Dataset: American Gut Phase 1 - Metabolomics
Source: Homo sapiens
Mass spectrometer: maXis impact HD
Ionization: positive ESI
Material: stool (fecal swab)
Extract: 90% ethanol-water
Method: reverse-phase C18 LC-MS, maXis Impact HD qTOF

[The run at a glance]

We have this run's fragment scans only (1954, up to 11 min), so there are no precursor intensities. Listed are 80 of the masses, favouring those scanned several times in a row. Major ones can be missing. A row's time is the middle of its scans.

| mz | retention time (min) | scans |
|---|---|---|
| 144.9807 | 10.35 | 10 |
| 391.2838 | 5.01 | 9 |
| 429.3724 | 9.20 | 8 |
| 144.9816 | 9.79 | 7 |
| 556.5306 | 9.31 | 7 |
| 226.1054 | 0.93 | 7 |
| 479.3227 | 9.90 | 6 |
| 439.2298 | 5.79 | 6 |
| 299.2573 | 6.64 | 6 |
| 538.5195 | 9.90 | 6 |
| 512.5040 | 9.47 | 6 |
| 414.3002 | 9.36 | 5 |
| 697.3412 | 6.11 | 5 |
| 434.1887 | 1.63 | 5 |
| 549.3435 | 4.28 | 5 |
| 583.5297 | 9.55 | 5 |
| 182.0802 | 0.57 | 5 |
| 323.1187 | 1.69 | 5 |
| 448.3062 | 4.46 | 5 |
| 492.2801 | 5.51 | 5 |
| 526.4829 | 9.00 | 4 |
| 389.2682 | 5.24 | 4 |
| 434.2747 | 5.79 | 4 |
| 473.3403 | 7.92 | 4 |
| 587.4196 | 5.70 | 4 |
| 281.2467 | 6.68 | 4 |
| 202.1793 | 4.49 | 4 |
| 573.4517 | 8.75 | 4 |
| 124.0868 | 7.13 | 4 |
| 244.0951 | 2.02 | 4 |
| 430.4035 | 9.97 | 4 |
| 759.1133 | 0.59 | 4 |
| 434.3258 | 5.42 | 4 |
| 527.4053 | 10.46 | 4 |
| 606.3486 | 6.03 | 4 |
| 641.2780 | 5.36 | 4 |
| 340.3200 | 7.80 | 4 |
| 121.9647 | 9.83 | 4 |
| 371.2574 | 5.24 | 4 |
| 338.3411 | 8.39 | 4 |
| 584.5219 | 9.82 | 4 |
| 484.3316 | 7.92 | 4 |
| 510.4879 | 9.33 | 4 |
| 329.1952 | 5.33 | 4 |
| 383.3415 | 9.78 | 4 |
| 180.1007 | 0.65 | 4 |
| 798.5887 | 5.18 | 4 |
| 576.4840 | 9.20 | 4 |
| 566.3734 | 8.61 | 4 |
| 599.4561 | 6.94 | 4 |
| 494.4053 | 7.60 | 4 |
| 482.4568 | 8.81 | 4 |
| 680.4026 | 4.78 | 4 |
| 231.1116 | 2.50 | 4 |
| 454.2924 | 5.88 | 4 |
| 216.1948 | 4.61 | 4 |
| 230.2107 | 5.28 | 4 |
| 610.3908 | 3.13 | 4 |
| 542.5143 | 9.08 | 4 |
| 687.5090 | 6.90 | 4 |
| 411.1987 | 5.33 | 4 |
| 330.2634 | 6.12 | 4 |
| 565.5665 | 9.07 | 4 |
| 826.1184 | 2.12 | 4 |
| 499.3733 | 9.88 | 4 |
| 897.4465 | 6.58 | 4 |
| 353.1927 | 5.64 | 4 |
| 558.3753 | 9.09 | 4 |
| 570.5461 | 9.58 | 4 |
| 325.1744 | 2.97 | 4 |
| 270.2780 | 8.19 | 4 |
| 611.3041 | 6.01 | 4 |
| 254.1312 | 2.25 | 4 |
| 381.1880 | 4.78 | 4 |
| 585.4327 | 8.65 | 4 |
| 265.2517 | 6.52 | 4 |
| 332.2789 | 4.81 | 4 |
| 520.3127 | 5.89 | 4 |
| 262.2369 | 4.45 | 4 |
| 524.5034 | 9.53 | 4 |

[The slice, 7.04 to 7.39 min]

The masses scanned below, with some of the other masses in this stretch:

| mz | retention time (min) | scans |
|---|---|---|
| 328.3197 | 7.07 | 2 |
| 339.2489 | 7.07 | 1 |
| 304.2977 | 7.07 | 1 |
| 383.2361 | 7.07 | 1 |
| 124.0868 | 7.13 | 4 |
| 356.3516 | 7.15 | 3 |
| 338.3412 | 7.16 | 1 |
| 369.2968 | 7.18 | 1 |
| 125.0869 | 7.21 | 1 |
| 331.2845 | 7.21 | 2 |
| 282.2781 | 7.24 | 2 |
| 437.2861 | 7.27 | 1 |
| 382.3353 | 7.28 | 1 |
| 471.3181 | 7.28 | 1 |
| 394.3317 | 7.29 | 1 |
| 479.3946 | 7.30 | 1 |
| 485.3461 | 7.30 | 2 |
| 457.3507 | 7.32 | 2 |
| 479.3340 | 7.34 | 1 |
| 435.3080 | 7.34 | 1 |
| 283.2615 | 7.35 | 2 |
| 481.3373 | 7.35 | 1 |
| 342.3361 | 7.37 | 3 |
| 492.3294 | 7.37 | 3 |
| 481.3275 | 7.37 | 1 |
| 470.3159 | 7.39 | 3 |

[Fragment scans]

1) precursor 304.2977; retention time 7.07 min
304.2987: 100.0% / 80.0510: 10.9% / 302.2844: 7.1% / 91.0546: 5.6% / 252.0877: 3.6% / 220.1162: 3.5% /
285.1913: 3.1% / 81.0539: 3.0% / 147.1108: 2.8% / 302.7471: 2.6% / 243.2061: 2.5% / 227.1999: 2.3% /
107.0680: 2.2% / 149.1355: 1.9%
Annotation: Ion formula C21H38N+; adduct and structure open. A better scan would help confirm this.

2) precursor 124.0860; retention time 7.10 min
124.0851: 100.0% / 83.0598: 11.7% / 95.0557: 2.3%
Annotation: Ion formula C6H10N3+; adduct and structure open. A better scan would help confirm this.
Peaks: 124.0851: C6H10N3+ precursor; 83.0598: C4H7N2+

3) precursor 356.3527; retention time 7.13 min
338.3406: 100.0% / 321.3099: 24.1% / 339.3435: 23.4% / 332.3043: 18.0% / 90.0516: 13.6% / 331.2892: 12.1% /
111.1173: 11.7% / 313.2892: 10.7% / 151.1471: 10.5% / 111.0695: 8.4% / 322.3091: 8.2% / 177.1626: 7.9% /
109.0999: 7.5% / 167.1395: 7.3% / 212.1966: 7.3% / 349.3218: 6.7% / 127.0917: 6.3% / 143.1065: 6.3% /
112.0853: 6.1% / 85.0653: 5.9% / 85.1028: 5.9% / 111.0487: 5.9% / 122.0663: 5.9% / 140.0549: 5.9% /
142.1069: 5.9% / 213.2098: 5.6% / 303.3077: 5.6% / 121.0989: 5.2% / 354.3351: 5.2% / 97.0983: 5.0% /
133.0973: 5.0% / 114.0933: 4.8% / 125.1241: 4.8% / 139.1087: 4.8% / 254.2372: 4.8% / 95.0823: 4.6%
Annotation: Ion formula C22H46NO2+; adduct and structure open.
Peaks: 338.3406: C22H44NO+; 322.3091: C21H40NO+; 177.1626: C13H21+; 151.1471: C11H19+; 143.1065: C8H15O2+; 111.1173: C8H15+; 109.0999: C8H13+; 85.0653: C5H9O+

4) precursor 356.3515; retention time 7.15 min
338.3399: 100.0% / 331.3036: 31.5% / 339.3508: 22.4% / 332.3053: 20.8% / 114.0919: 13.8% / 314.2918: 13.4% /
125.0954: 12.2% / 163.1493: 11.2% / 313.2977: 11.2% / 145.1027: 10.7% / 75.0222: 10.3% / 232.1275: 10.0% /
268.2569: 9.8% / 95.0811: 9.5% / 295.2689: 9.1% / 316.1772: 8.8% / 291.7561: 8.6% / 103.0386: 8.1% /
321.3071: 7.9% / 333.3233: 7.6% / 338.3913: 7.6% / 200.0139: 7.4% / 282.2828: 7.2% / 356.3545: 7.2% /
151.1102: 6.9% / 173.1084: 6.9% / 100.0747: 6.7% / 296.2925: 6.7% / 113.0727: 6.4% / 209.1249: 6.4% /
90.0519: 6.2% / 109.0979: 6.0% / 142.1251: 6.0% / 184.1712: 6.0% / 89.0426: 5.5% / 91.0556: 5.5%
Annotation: Ion formula C22H46NO2+; adduct and structure open.

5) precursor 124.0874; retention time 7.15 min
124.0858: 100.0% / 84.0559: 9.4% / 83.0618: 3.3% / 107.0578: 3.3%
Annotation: Ion formula probably C6H10N3+.
Peaks: 124.0858: C6H10N3+ precursor; 84.0559: C3H6N3+

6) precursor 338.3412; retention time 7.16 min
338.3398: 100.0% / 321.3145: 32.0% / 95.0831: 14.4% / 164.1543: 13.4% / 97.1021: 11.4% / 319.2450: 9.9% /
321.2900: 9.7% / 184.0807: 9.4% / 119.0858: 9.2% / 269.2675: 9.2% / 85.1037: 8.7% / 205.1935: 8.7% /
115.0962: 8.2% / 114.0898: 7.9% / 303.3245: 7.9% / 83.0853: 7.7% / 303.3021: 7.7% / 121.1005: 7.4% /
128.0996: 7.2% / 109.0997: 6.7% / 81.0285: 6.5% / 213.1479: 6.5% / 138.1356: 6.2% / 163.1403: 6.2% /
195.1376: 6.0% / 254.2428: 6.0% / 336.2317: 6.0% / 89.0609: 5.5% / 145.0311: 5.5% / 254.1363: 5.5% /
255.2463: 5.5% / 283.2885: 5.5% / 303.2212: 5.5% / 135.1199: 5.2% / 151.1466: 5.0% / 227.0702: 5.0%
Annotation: Ion formula C22H44NO+; adduct and structure open.

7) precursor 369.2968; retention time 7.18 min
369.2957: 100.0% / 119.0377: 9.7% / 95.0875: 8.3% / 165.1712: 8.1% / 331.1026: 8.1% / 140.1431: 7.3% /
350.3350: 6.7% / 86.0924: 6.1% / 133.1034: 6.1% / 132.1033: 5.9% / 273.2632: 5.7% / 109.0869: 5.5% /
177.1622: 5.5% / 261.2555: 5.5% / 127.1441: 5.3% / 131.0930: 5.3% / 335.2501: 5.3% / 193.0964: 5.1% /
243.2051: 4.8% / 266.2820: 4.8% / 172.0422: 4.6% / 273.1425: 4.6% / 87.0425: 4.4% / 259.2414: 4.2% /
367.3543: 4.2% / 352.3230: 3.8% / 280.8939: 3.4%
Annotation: Ion formula probably C22H41O4+. A better scan would help confirm this.

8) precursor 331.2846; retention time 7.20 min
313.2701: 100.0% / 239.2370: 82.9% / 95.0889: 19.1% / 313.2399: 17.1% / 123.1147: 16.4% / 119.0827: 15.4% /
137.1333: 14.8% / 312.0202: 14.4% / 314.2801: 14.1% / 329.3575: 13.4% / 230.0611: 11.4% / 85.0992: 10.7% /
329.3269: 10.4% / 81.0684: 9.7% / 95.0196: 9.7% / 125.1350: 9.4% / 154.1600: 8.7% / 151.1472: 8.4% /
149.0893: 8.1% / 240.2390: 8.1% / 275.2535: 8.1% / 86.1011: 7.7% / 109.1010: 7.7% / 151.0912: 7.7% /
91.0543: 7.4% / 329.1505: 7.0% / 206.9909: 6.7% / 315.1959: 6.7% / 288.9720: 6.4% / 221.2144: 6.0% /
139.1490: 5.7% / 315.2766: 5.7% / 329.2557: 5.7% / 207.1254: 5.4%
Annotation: Likely formula C19H38O4 ([M+H]+, ion C19H39O4+).
Peaks: 313.2701: C19H37O3+; 239.2370: C16H31O+; 151.1472: C11H19+; 109.1010: C8H13+; 91.0543: C7H7+; 81.0684: C6H9+

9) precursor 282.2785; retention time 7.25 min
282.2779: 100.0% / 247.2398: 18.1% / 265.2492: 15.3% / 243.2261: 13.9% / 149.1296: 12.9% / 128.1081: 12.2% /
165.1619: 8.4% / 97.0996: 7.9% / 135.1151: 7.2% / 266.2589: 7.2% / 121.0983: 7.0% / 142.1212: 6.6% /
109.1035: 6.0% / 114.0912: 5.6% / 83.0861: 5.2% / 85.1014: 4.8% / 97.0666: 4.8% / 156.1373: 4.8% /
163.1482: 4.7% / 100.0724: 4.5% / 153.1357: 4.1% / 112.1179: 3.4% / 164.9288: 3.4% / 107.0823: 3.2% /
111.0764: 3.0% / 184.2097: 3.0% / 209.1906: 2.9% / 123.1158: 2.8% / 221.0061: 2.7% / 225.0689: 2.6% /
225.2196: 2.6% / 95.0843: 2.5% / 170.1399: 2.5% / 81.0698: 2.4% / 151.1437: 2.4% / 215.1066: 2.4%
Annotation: Ion formula C18H36NO+; adduct and structure open.

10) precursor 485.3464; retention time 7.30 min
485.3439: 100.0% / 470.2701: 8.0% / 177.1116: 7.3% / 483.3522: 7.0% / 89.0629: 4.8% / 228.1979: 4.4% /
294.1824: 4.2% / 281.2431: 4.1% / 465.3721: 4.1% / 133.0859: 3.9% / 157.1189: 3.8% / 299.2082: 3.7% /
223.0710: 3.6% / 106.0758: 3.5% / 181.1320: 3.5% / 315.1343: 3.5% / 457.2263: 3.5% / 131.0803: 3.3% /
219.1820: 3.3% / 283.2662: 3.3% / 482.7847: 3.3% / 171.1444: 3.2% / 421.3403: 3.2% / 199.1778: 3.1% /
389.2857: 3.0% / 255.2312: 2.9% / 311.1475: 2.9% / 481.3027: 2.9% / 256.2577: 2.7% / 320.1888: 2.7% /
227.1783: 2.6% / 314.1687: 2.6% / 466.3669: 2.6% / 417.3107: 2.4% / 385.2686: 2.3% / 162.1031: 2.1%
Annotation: Ion formula probably C27H49O7+. This spectrum alone may not be enough to confirm it.

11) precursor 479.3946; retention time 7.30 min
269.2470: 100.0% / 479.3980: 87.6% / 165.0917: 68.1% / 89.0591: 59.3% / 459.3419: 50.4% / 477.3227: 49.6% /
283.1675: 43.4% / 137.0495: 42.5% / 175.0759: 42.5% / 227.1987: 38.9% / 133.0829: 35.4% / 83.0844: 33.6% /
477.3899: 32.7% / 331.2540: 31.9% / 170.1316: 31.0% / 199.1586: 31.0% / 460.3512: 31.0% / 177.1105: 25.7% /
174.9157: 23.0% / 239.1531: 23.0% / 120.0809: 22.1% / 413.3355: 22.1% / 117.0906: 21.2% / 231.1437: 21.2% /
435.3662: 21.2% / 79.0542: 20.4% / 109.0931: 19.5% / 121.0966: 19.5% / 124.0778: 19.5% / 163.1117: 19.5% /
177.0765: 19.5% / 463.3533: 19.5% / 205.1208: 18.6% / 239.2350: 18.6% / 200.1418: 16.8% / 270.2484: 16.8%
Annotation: By mass alone: 163.1117 C11H15O+, 120.0809 C8H10N+, 89.0591 C4H9O2+, 83.0844 C6H11+, 79.0542 C6H7+. No formula scored well. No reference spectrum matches.

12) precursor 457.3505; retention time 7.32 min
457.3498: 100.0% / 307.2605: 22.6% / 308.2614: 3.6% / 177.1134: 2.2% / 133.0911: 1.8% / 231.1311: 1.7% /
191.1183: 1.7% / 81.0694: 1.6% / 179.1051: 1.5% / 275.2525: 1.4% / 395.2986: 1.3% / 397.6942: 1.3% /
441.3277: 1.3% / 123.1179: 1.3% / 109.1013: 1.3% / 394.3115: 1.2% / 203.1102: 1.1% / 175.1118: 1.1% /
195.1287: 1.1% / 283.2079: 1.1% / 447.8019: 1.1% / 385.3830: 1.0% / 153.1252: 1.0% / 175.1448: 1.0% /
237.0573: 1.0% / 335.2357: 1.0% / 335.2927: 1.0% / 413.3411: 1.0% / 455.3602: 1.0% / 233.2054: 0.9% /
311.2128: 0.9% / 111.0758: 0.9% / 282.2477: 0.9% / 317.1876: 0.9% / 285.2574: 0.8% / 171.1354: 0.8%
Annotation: Ion formula probably C26H49O6+. A better scan would help confirm this.
Peaks: 457.3498: C26H49O6+ precursor; 335.2927: C22H39O2+; 307.2605: C20H35O2+; 179.1051: C11H15O2+; 175.1118: C12H15O+; 109.1013: C8H13+; 81.0694: C6H9+

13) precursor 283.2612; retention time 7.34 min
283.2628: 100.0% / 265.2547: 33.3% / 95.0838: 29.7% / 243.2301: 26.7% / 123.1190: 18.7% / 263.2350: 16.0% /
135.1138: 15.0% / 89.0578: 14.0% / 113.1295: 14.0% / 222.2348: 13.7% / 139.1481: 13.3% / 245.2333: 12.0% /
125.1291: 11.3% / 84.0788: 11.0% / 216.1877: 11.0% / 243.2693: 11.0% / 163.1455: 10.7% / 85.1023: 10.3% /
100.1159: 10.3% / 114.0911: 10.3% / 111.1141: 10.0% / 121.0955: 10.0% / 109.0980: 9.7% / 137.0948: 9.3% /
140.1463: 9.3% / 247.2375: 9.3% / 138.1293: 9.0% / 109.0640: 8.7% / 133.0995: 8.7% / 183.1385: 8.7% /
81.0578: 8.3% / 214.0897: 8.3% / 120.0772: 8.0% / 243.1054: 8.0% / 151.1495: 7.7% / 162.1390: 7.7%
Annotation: By mass alone: 139.1481 C10H19+. No formula scored well. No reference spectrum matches.

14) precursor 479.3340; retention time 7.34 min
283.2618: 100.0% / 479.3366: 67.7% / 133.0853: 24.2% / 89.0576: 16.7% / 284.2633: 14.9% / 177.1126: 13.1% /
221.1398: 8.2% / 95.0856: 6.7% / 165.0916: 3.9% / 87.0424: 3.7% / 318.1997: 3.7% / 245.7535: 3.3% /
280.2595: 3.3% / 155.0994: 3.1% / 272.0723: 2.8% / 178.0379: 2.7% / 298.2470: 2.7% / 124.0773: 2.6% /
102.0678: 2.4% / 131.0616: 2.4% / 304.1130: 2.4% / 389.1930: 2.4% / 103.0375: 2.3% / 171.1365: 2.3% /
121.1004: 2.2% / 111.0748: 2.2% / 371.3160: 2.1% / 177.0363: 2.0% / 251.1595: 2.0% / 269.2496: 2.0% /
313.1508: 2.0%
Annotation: Ion formula probably C28H47O6+. A better scan would help confirm this.
Peaks: 479.3366: C28H47O6+ precursor; 283.2618: C18H35O2+; 95.0856: C7H11+

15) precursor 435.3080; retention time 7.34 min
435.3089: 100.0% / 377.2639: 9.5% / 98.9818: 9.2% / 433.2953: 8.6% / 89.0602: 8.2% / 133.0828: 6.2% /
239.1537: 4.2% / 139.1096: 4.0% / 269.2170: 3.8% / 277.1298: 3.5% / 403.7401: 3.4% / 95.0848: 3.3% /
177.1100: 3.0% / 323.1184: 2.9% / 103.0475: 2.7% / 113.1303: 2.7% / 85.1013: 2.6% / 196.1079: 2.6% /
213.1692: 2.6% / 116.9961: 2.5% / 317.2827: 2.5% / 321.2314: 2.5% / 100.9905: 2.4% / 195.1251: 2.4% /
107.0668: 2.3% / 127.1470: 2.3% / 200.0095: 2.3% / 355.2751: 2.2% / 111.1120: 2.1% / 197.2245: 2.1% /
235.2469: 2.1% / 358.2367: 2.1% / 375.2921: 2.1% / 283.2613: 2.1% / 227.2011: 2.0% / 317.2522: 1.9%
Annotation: By mass alone: 127.1470 C9H19+, 95.0848 C7H11+, 89.0602 C4H9O2+, 85.1013 C6H13+. No formula scored well. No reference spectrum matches.

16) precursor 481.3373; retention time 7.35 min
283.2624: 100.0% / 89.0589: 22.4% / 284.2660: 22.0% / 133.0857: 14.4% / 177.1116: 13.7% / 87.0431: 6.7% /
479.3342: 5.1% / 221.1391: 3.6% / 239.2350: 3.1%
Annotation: By mass alone: 133.0857 C6H13O3+, 89.0589 C4H9O2+, 87.0431 C4H7O2+. Ranked ion formulas (unconfirmed): C25H45N4O5+, score 0.08. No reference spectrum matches.

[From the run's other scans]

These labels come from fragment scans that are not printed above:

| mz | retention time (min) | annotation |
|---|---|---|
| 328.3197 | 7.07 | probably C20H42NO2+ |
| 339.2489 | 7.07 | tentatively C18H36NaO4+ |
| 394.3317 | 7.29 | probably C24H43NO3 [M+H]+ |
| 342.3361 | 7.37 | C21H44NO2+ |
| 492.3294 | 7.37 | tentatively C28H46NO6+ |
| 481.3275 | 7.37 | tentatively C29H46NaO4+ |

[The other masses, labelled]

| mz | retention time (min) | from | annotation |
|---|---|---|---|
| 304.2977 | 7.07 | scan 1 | probably C21H38N+ |
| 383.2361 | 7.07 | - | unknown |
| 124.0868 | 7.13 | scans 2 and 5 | probably C6H10N3+ |
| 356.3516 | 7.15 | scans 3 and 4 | C22H46NO2+ |
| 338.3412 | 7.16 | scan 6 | probably C22H44NO+ |
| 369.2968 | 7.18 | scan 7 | tentatively C22H41O4+ |
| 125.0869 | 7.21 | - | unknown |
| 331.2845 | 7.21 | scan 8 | probably C19H38O4 [M+H]+ |
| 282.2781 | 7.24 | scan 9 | probably C18H36NO+ |
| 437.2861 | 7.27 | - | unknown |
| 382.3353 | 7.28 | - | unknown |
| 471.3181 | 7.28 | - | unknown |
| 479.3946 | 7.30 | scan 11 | unknown |
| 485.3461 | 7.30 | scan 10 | tentatively C27H49O7+ |
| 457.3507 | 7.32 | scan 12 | tentatively C26H49O6+ |
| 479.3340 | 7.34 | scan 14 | tentatively C28H47O6+ |
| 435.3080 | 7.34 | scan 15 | unknown |
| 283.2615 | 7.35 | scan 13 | unknown |
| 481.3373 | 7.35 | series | likely a PEG-type polymer or detergent, one of a series 44.026 Da apart in neutral mass |
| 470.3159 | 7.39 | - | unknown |